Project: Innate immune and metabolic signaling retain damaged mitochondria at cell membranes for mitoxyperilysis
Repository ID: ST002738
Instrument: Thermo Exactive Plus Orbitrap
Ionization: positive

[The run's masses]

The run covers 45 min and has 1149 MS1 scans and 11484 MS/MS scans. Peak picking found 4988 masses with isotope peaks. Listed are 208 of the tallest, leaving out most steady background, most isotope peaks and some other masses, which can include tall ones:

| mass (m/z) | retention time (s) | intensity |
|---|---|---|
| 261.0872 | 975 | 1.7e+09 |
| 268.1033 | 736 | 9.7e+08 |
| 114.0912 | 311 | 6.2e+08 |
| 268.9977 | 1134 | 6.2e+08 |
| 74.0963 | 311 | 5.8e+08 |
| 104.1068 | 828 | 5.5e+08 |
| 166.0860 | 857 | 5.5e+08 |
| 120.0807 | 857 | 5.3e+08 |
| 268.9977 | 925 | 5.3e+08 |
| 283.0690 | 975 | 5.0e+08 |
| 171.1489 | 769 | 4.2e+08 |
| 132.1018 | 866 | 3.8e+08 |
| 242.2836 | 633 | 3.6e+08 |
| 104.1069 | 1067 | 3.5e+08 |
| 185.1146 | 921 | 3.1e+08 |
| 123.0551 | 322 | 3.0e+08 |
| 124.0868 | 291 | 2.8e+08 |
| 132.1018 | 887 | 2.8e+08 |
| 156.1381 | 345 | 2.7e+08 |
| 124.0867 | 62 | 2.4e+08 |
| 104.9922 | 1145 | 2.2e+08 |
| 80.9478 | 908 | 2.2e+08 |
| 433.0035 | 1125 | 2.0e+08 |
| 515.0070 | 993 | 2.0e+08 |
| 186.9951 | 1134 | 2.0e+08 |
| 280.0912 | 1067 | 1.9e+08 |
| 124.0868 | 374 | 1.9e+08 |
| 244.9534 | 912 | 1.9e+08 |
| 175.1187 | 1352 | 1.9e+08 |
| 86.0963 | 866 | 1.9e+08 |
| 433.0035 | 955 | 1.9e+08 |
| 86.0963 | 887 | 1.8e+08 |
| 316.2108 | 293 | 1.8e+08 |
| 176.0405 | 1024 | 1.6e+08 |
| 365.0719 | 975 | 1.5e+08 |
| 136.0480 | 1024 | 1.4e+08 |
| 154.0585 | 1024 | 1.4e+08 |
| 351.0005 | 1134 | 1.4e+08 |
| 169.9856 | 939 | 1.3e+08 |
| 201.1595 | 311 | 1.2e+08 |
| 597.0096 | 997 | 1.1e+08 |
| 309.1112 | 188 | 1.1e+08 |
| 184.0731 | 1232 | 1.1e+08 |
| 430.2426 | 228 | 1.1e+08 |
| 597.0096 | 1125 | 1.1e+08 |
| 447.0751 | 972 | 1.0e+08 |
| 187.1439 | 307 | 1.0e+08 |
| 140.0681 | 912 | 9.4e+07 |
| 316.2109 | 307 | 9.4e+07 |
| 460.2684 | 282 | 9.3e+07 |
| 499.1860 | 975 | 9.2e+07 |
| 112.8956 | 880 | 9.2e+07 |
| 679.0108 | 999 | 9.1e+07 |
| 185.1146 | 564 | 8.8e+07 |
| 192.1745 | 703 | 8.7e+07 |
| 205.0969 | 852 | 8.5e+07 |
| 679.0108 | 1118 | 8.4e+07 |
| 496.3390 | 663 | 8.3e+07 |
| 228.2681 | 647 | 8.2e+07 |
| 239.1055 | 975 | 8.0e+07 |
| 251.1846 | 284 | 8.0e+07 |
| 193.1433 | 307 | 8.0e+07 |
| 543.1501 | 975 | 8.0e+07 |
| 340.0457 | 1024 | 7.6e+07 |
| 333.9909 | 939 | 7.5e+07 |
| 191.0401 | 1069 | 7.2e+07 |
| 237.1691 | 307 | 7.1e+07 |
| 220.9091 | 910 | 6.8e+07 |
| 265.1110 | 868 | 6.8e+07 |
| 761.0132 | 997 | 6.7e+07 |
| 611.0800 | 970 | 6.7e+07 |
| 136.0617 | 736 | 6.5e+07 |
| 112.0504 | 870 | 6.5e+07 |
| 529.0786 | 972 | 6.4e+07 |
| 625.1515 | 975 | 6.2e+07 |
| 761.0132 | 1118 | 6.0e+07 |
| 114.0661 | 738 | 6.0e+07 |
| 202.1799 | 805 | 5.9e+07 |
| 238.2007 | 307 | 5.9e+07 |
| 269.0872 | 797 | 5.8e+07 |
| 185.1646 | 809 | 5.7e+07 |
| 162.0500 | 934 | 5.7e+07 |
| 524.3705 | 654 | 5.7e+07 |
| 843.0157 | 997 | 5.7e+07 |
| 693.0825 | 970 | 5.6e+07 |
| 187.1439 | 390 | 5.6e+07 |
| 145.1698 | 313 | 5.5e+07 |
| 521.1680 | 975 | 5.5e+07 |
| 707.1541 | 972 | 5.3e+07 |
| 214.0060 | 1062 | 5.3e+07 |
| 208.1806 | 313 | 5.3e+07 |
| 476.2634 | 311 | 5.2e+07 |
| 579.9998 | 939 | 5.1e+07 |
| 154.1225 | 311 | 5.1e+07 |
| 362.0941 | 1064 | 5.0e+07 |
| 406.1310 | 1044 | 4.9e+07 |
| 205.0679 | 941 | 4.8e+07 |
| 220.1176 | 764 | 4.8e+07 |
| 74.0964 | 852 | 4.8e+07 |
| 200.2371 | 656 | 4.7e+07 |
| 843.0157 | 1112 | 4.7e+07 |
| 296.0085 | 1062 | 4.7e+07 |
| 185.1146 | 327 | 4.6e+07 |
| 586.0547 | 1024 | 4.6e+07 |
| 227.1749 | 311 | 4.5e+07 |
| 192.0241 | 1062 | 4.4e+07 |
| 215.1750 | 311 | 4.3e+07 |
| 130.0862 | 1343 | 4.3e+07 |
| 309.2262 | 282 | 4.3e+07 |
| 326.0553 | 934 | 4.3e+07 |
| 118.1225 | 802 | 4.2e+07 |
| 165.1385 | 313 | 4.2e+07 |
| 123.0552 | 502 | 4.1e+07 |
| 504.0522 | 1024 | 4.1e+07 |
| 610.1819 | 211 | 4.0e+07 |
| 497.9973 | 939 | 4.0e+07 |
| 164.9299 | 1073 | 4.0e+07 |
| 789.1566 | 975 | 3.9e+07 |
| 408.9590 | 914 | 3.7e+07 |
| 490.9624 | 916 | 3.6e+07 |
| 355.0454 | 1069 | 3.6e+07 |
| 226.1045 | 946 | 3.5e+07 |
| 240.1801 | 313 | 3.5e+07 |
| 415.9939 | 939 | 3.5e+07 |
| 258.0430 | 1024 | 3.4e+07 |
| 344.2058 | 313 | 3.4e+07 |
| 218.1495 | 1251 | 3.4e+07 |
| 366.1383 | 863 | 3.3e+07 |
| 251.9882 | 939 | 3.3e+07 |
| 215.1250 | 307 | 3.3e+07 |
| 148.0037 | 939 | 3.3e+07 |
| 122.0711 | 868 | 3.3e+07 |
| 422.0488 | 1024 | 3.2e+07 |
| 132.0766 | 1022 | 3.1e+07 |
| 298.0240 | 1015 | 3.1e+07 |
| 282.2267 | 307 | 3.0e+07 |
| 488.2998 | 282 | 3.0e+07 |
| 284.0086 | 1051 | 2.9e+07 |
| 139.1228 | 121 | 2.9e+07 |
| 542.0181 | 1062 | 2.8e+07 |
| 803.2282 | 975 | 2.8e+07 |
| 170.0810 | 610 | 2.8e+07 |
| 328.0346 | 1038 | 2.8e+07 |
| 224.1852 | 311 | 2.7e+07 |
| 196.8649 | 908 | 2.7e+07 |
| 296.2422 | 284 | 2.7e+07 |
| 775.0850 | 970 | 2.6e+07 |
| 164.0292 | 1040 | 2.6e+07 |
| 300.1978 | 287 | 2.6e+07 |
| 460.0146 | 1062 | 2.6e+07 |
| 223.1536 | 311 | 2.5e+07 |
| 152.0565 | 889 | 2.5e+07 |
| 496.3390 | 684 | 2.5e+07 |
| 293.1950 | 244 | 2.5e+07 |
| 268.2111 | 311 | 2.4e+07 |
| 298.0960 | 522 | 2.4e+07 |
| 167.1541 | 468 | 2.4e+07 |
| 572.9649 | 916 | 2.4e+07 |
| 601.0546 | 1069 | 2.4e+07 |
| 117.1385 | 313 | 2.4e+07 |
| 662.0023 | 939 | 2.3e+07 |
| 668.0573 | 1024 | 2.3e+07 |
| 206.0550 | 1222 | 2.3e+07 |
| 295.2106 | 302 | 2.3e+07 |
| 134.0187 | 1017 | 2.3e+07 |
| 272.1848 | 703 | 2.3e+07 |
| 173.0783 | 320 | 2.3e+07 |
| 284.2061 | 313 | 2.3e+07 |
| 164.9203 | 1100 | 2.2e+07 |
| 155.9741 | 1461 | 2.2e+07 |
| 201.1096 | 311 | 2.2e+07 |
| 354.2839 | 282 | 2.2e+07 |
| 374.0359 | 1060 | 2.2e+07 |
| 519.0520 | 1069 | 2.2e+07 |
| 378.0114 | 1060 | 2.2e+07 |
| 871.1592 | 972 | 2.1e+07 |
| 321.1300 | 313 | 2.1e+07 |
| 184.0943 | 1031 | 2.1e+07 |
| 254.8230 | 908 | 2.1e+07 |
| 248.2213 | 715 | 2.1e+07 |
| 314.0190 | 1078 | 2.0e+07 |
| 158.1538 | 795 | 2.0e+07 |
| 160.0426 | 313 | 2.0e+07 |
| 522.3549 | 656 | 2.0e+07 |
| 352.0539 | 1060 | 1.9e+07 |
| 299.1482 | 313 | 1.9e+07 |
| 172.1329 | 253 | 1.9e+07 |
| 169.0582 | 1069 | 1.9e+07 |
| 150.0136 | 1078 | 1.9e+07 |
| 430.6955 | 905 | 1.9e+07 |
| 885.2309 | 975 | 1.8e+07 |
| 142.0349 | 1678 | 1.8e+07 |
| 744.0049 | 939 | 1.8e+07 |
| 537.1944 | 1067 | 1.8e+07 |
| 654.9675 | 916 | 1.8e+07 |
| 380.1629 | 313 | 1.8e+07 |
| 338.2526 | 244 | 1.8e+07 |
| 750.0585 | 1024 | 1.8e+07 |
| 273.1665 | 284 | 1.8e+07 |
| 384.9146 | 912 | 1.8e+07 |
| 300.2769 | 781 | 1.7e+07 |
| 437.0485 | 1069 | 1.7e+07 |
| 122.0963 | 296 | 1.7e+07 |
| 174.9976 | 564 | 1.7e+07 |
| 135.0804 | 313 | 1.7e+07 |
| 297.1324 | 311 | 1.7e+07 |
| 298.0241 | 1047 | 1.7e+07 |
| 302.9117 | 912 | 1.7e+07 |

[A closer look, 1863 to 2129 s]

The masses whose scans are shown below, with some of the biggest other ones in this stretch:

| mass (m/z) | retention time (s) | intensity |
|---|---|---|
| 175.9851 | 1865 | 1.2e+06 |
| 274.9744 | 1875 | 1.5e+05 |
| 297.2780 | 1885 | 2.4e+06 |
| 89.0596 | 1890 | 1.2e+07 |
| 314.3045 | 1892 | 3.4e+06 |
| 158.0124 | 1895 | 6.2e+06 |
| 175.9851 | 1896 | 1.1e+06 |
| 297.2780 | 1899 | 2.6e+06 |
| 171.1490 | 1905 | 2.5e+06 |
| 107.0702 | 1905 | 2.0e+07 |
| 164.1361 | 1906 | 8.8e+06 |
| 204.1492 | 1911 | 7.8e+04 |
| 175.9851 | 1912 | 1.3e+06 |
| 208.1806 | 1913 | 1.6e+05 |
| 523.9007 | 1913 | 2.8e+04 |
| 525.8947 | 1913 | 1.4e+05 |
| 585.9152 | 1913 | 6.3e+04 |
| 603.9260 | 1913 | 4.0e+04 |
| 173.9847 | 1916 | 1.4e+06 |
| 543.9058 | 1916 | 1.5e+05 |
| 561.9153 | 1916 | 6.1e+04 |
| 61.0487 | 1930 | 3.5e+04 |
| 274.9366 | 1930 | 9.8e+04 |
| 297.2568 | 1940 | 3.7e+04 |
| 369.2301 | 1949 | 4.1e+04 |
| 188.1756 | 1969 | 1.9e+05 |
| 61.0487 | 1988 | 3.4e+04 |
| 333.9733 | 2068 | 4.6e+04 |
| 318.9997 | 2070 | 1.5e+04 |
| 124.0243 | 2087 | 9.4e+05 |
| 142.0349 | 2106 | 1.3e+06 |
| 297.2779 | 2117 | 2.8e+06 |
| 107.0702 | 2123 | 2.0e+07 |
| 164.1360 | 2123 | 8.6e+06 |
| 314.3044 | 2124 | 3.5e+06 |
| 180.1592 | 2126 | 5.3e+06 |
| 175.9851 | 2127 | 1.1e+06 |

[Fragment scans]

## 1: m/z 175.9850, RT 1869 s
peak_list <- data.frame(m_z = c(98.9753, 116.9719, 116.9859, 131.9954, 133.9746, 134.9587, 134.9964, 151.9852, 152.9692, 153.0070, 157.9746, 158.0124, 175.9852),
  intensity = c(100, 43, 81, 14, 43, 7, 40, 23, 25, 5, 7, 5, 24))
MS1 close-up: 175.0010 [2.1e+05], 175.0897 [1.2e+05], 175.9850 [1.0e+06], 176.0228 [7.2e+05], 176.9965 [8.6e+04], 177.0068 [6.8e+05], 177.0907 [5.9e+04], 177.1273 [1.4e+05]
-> Reads as inorganic or metal-containing ion.

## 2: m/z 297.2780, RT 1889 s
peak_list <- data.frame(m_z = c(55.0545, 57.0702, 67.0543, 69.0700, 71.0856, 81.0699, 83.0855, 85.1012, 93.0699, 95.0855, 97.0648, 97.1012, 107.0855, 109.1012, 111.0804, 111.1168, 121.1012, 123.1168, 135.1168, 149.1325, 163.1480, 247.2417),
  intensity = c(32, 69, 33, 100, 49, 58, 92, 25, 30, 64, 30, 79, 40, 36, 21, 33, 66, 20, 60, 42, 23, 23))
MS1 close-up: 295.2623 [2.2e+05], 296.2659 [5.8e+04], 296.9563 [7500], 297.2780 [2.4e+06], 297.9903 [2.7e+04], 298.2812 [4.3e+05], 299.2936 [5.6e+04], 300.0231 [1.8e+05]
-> A weak lead: FA 18:1 methyl ester, C19H36O2, [M+H]+.
Peaks:
  m/z 55.0545 C4H7+
  m/z 57.0702 C4H9+
  m/z 67.0543 C5H7+
  m/z 69.0700 C5H9+
  m/z 71.0856 C5H11+
  m/z 81.0699 C6H9+
  m/z 83.0855 C6H11+
  m/z 85.1012 C6H13+
  m/z 93.0699 C7H9+
  m/z 95.0855 C7H11+
  m/z 97.0648 C6H9O+
  m/z 97.1012 C7H13+
  m/z 107.0855 C8H11+
  m/z 109.1012 C8H13+
  m/z 111.0804 C7H11O+
  m/z 111.1168 C8H15+
  m/z 121.1012 C9H13+
  m/z 123.1168 C9H15+
  m/z 135.1168 C10H15+
  m/z 149.1325 C11H17+
  m/z 163.1480 C12H19+
  m/z 247.2417 C18H31+

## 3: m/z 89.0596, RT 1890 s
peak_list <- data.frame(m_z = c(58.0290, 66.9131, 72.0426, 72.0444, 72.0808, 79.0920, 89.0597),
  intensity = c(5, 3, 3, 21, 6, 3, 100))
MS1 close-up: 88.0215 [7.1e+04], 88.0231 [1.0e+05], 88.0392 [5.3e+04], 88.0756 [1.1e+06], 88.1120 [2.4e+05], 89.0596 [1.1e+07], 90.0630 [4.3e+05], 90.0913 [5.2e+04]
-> Ion formula probably C4H9O2+. Another ion of the same compound would help confirm this.

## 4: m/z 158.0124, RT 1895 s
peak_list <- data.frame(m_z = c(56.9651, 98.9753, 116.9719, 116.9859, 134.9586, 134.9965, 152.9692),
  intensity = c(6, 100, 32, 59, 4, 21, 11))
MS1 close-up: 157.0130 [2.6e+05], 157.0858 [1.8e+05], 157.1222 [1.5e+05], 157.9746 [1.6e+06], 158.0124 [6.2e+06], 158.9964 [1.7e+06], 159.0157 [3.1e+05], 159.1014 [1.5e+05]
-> Reads as inorganic or metal-containing ion.

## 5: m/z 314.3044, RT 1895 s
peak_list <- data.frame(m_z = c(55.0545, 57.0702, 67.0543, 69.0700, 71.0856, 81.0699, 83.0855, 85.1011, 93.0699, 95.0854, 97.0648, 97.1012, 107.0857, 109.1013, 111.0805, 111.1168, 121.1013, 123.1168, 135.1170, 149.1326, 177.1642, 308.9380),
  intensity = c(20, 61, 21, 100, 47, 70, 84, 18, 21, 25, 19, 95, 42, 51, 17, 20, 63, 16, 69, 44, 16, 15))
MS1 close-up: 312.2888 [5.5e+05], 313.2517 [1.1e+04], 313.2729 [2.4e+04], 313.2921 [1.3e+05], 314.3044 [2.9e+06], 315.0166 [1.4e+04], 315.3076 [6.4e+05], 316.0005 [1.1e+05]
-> Ion C19H40NO2+, likely [M+NH4]+ of C19H36O2; structure open. Class: Fatty Acyls.
Peaks:
  m/z 55.0545 C4H7+
  m/z 57.0702 C4H9+
  m/z 67.0543 C5H7+
  m/z 69.0700 C5H9+
  m/z 71.0856 C5H11+
  m/z 81.0699 C6H9+
  m/z 83.0855 C6H11+
  m/z 85.1011 C6H13+
  m/z 93.0699 C7H9+
  m/z 95.0854 C7H11+
  m/z 97.0648 C6H9O+
  m/z 97.1012 C7H13+
  m/z 107.0857 C8H11+
  m/z 109.1013 C8H13+
  m/z 111.0805 C7H11O+
  m/z 111.1168 C8H15+
  m/z 121.1013 C9H13+
  m/z 123.1168 C9H15+
  m/z 135.1170 C10H15+
  m/z 149.1326 C11H17+

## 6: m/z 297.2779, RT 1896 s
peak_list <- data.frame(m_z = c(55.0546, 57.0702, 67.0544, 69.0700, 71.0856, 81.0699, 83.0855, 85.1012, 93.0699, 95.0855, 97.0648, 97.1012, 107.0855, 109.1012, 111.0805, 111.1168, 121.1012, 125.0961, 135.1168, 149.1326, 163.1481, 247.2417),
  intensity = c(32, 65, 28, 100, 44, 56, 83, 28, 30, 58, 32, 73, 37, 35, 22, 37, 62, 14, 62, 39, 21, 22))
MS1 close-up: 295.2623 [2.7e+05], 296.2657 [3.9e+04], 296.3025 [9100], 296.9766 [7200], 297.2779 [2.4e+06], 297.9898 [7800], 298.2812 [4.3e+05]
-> A weak lead: FA 18:1 methyl ester, C19H36O2, [M+H]+.
Peaks:
  m/z 55.0546 C4H7+
  m/z 57.0702 C4H9+
  m/z 67.0544 C5H7+
  m/z 69.0700 C5H9+
  m/z 71.0856 C5H11+
  m/z 81.0699 C6H9+
  m/z 83.0855 C6H11+
  m/z 85.1012 C6H13+
  m/z 93.0699 C7H9+
  m/z 95.0855 C7H11+
  m/z 97.0648 C6H9O+
  m/z 97.1012 C7H13+
  m/z 107.0855 C8H11+
  m/z 109.1012 C8H13+
  m/z 111.0805 C7H11O+
  m/z 111.1168 C8H15+
  m/z 121.1012 C9H13+
  m/z 125.0961 C8H13O+
  m/z 135.1168 C10H15+
  m/z 149.1326 C11H17+
  m/z 163.1481 C12H19+
  m/z 247.2417 C18H31+

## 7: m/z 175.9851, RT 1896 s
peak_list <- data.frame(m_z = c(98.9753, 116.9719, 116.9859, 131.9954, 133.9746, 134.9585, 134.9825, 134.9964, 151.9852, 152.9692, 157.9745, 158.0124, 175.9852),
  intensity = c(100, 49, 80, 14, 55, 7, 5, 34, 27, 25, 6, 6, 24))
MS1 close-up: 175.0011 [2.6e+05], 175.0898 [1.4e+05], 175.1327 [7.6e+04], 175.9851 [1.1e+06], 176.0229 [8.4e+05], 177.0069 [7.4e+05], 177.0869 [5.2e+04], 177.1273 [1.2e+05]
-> Reads as inorganic or metal-containing ion.

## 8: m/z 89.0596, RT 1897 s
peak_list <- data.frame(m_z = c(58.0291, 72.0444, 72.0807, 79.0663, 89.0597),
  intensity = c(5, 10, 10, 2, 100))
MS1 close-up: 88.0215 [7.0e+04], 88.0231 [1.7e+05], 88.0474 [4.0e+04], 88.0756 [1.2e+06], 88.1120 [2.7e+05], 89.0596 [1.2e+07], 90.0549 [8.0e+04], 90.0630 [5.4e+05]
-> Ion formula probably C4H9O2+. Another ion of the same compound would help confirm this.

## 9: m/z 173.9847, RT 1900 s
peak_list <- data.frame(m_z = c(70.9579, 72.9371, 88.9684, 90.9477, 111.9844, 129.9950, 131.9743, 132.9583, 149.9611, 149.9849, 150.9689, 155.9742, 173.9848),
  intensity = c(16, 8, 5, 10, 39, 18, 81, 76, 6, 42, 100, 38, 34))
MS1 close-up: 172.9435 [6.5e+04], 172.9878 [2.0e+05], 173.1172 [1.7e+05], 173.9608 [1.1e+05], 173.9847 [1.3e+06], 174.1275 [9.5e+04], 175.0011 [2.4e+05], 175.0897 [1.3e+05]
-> Reads as inorganic or metal-containing ion.

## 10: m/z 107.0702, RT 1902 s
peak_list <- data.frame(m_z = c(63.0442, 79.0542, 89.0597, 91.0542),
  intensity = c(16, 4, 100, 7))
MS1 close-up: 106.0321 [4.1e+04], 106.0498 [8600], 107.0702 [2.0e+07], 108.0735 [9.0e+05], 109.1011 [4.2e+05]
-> [M+H]+ of C4H10O3, probably Diethylene glycol, OCCOCCO. Class: Organooxygen compounds.
Peaks:
  m/z 63.0442 C2H7O2+ loss of C2H4O
  m/z 89.0597 C4H9O2+ loss of H2O
Chance of each structure for C4H10O3 [M+H]+:
  Diethylene glycol, OCCOCCO: 0.71
  other: 0.29

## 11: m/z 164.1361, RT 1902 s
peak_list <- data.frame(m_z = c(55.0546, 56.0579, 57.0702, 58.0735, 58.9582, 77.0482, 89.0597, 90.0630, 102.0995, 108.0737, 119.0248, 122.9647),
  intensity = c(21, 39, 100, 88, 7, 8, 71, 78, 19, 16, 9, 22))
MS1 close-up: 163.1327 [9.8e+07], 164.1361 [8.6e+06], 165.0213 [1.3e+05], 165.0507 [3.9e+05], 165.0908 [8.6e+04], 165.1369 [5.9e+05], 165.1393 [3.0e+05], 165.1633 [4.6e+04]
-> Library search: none. No confident formula. Neutral losses: C4H8 to 108.0737.

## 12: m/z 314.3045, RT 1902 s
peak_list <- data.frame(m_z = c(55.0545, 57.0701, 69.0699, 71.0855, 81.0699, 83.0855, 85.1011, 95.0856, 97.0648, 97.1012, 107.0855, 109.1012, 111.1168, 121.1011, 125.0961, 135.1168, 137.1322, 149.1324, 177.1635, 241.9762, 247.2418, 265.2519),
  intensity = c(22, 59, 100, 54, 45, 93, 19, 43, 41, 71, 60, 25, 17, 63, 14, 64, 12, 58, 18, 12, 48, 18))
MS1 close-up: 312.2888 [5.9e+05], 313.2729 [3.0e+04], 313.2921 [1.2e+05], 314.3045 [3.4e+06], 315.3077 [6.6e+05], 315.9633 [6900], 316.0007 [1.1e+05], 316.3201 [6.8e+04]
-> Ion C19H40NO2+, likely [M+NH4]+ of C19H36O2; structure open. Class: Fatty Acyls.
Peaks:
  m/z 55.0545 C4H7+
  m/z 57.0701 C4H9+
  m/z 69.0699 C5H9+
  m/z 71.0855 C5H11+
  m/z 81.0699 C6H9+
  m/z 83.0855 C6H11+
  m/z 85.1011 C6H13+
  m/z 95.0856 C7H11+
  m/z 97.0648 C6H9O+
  m/z 97.1012 C7H13+
  m/z 107.0855 C8H11+
  m/z 109.1012 C8H13+
  m/z 111.1168 C8H15+
  m/z 121.1011 C9H13+
  m/z 125.0961 C8H13O+
  m/z 135.1168 C10H15+
  m/z 137.1322 C10H17+
  m/z 149.1324 C11H17+
  m/z 247.2418 C18H31+
  m/z 265.2519 C18H33O+

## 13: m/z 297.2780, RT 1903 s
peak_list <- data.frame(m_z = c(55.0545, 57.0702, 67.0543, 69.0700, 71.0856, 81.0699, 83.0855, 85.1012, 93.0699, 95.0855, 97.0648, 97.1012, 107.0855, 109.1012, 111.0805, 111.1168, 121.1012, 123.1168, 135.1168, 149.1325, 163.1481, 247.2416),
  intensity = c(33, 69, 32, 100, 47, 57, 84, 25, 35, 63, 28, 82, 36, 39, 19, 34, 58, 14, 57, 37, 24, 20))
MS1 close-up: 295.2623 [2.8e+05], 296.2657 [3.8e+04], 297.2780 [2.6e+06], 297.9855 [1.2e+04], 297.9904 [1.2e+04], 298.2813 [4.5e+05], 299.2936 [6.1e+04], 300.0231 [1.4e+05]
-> A weak lead: FA 18:1 methyl ester, C19H36O2, [M+H]+.
Peaks:
  m/z 55.0545 C4H7+
  m/z 57.0702 C4H9+
  m/z 67.0543 C5H7+
  m/z 69.0700 C5H9+
  m/z 71.0856 C5H11+
  m/z 81.0699 C6H9+
  m/z 83.0855 C6H11+
  m/z 85.1012 C6H13+
  m/z 93.0699 C7H9+
  m/z 95.0855 C7H11+
  m/z 97.0648 C6H9O+
  m/z 97.1012 C7H13+
  m/z 107.0855 C8H11+
  m/z 109.1012 C8H13+
  m/z 111.0805 C7H11O+
  m/z 111.1168 C8H15+
  m/z 121.1012 C9H13+
  m/z 123.1168 C9H15+
  m/z 135.1168 C10H15+
  m/z 149.1325 C11H17+
  m/z 163.1481 C12H19+
  m/z 247.2416 C18H31+

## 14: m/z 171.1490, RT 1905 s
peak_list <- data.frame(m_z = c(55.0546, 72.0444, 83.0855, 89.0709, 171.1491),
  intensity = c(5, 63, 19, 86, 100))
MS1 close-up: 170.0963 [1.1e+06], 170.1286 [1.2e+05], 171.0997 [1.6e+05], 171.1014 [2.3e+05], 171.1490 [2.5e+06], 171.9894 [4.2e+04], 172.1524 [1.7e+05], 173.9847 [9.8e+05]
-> Ion C9H19N2O+, likely [M+H]+ of C9H18N2O; structure open.
Peaks:
  m/z 55.0546 C4H7+
  m/z 72.0444 C3H6NO+ loss of C6H13N
  m/z 83.0855 C6H11+ loss of C3H8N2O
  m/z 89.0709 C3H9N2O+ loss of C6H10
  m/z 171.1491 C9H19N2O+ precursor
Chance of each structure for C9H18N2O [M+H]+:
  3-Cyclohexyl-1,1-dimethylurea, CN(C)C(=O)NC1CCCCC1: 0.28
  other: 0.72

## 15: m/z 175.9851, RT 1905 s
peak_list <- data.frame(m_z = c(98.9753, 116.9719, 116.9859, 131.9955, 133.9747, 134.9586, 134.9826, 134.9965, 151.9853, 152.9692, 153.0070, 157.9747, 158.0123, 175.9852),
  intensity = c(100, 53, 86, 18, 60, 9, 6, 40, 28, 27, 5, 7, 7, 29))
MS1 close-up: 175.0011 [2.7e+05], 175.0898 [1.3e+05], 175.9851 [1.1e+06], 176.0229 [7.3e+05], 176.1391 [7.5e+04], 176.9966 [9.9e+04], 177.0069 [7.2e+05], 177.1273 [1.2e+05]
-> Reads as inorganic or metal-containing ion.

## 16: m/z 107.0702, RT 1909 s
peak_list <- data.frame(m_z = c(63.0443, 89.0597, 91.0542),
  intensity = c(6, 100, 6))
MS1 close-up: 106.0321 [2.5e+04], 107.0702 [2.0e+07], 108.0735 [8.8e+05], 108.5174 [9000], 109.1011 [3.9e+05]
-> [M+H]+ of C4H10O3, probably Diethylene glycol, OCCOCCO. Class: Organooxygen compounds.
Peaks:
  m/z 63.0443 C2H7O2+ loss of C2H4O
  m/z 89.0597 C4H9O2+ loss of H2O
Chance of each structure for C4H10O3 [M+H]+:
  Diethylene glycol, OCCOCCO: 0.71
  other: 0.29

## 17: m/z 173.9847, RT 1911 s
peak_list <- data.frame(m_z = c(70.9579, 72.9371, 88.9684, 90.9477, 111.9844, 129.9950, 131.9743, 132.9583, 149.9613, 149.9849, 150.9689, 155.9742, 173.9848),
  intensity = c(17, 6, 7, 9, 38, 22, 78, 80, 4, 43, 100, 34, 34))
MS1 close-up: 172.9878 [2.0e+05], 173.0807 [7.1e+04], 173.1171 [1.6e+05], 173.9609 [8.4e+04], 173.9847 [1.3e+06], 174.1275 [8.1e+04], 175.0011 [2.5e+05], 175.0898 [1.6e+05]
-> Reads as inorganic or metal-containing ion.

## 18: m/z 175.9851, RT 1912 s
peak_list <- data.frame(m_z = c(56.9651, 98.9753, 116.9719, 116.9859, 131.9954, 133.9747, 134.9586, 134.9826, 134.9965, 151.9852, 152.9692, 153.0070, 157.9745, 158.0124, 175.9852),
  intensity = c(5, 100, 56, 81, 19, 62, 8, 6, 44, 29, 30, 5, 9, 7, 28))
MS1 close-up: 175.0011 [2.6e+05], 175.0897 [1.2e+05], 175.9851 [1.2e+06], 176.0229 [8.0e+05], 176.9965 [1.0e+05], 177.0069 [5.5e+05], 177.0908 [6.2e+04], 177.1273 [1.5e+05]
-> Reads as inorganic or metal-containing ion.

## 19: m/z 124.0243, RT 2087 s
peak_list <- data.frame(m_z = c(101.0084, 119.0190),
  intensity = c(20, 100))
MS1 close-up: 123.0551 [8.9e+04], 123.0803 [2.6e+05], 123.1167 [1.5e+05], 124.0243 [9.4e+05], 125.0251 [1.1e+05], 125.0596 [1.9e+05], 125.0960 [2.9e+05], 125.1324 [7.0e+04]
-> Probably not a sample metabolite as such: magnesium adduct ion, MgC4H6NO2+.

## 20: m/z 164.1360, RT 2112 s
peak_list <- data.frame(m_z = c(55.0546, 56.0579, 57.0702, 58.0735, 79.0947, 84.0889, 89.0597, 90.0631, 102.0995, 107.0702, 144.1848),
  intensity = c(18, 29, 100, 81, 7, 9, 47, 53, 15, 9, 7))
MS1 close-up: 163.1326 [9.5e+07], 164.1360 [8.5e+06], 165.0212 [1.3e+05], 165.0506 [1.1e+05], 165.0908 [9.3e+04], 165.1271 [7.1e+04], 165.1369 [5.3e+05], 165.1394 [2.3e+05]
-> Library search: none. No confident formula.

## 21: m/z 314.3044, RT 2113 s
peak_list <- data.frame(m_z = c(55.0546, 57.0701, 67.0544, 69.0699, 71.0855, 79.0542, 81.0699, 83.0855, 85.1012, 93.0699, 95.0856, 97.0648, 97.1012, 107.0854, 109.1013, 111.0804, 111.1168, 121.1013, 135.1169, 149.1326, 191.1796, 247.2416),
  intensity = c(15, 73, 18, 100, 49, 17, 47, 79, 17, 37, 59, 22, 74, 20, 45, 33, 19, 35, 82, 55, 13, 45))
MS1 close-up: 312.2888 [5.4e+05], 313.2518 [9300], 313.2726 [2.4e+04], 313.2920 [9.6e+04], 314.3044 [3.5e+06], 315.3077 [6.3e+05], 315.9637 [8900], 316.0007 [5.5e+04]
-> Ion C19H40NO2+, likely [M+NH4]+ of C19H36O2; structure open. Class: Fatty Acyls.
Peaks:
  m/z 55.0546 C4H7+
  m/z 57.0701 C4H9+
  m/z 67.0544 C5H7+
  m/z 69.0699 C5H9+
  m/z 71.0855 C5H11+
  m/z 79.0542 C6H7+
  m/z 81.0699 C6H9+
  m/z 83.0855 C6H11+
  m/z 85.1012 C6H13+
  m/z 93.0699 C7H9+
  m/z 95.0856 C7H11+
  m/z 97.0648 C6H9O+
  m/z 97.1012 C7H13+
  m/z 107.0854 C8H11+
  m/z 109.1013 C8H13+
  m/z 111.0804 C7H11O+
  m/z 111.1168 C8H15+
  m/z 121.1013 C9H13+
  m/z 135.1169 C10H15+
  m/z 149.1326 C11H17+
  m/z 247.2416 C18H31+

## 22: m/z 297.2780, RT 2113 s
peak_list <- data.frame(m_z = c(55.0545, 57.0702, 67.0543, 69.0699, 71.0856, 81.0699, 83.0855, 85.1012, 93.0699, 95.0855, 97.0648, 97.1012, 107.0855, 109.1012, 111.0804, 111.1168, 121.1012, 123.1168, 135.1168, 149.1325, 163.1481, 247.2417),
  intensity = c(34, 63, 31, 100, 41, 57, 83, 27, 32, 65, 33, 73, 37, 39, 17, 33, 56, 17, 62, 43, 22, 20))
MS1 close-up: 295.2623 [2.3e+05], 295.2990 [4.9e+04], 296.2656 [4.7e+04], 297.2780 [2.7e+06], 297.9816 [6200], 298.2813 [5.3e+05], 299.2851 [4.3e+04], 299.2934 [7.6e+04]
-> A weak lead: FA 18:1 methyl ester, C19H36O2, [M+H]+.
Peaks:
  m/z 55.0545 C4H7+
  m/z 57.0702 C4H9+
  m/z 67.0543 C5H7+
  m/z 69.0699 C5H9+
  m/z 71.0856 C5H11+
  m/z 81.0699 C6H9+
  m/z 83.0855 C6H11+
  m/z 85.1012 C6H13+
  m/z 93.0699 C7H9+
  m/z 95.0855 C7H11+
  m/z 97.0648 C6H9O+
  m/z 97.1012 C7H13+
  m/z 107.0855 C8H11+
  m/z 109.1012 C8H13+
  m/z 111.0804 C7H11O+
  m/z 111.1168 C8H15+
  m/z 121.1012 C9H13+
  m/z 123.1168 C9H15+
  m/z 135.1168 C10H15+
  m/z 149.1325 C11H17+
  m/z 163.1481 C12H19+
  m/z 247.2417 C18H31+

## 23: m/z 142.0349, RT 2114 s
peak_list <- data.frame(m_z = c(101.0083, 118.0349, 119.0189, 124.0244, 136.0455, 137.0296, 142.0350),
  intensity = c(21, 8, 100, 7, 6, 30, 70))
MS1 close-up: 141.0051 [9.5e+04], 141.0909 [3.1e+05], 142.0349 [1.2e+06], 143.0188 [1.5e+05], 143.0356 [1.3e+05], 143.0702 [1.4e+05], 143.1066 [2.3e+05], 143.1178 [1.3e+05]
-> Probably not a sample metabolite as such: magnesium adduct ion, MgC4H8NO3+.

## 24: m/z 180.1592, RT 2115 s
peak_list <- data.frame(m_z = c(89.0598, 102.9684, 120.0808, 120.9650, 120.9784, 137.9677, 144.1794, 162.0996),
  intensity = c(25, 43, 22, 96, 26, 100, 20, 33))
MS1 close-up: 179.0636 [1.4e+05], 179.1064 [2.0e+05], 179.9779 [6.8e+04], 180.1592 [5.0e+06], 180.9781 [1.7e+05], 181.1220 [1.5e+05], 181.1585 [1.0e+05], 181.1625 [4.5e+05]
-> Reads as inorganic or metal-containing ion. A better scan would help confirm this.

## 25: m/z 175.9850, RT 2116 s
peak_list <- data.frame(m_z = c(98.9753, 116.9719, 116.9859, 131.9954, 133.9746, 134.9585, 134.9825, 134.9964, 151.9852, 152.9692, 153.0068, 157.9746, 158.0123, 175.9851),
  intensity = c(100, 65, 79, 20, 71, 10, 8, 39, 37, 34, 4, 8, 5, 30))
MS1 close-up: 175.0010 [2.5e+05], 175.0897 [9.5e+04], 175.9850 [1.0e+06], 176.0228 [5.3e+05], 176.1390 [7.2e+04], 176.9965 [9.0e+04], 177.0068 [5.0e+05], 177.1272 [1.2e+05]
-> Reads as inorganic or metal-containing ion.

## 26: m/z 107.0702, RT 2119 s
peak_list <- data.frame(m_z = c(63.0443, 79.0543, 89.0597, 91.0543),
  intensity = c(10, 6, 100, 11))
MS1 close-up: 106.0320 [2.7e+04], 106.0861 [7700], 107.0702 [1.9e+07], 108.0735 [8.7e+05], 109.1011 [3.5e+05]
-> [M+H]+ of C4H10O3, probably Diethylene glycol, OCCOCCO.
Peaks:
  m/z 63.0443 C2H7O2+ loss of C2H4O
  m/z 89.0597 C4H9O2+ loss of H2O
Chance of each structure for C4H10O3 [M+H]+:
  Diethylene glycol, OCCOCCO: 0.71
  other: 0.29

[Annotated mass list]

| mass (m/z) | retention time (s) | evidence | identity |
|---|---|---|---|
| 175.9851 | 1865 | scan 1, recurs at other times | probably an inorganic or metal-containing ion (perhaps background, or a peak's tail) |
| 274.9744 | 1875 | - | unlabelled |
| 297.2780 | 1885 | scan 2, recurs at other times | tentatively FA 18:1 methyl ester, C19H36O2 [M+H]+ (perhaps background, or a peak's tail) |
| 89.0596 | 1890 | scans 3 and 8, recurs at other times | tentatively C4H9O2+ (perhaps background, or a peak's tail) |
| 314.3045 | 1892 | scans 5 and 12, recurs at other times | probably C19H36O2 [M+NH4]+ (perhaps background, or a peak's tail) |
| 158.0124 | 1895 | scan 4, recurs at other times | probably an inorganic or metal-containing ion (perhaps background, or a peak's tail) |
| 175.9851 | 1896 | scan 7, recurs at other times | probably an inorganic or metal-containing ion (perhaps background, or a peak's tail) |
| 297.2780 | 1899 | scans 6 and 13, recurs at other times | tentatively FA 18:1 methyl ester, C19H36O2 [M+H]+ (perhaps background, or a peak's tail) |
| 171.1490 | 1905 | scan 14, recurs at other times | probably C9H18N2O [M+H]+ (perhaps background, or a peak's tail) |
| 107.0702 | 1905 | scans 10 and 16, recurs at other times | likely Diethylene glycol, C4H10O3 [M+H]+, usually a lab contaminant (perhaps background, or a peak's tail) |
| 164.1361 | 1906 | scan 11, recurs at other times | unlabelled (perhaps background, or a peak's tail) |
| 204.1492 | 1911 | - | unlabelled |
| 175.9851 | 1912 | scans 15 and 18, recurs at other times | probably an inorganic or metal-containing ion (perhaps background, or a peak's tail) |
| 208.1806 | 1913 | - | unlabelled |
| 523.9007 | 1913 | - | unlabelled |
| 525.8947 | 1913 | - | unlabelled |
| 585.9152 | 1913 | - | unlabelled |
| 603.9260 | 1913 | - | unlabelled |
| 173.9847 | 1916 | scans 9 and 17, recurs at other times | probably an inorganic or metal-containing ion (perhaps background, or a peak's tail) |
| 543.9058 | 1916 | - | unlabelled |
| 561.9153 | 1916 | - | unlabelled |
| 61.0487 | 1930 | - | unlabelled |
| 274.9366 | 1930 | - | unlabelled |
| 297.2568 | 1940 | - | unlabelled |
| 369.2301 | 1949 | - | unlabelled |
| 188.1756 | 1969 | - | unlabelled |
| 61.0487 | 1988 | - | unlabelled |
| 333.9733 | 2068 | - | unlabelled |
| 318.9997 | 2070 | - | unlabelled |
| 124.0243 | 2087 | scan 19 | probably a magnesium adduct ion |
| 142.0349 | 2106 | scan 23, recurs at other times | probably a magnesium adduct ion (perhaps background, or a peak's tail) |
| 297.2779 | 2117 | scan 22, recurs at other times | tentatively FA 18:1 methyl ester, C19H36O2 [M+H]+ (perhaps background, or a peak's tail) |
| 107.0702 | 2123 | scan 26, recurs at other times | likely Diethylene glycol, C4H10O3 [M+H]+, usually a lab contaminant (perhaps background, or a peak's tail) |
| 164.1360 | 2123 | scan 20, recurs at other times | unlabelled (perhaps background, or a peak's tail) |
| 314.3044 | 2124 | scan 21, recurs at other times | probably C19H36O2 [M+NH4]+ (perhaps background, or a peak's tail) |
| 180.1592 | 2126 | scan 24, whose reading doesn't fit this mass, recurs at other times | unlabelled (perhaps background, or a peak's tail) |
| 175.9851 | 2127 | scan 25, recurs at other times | probably an inorganic or metal-containing ion (perhaps background, or a peak's tail) |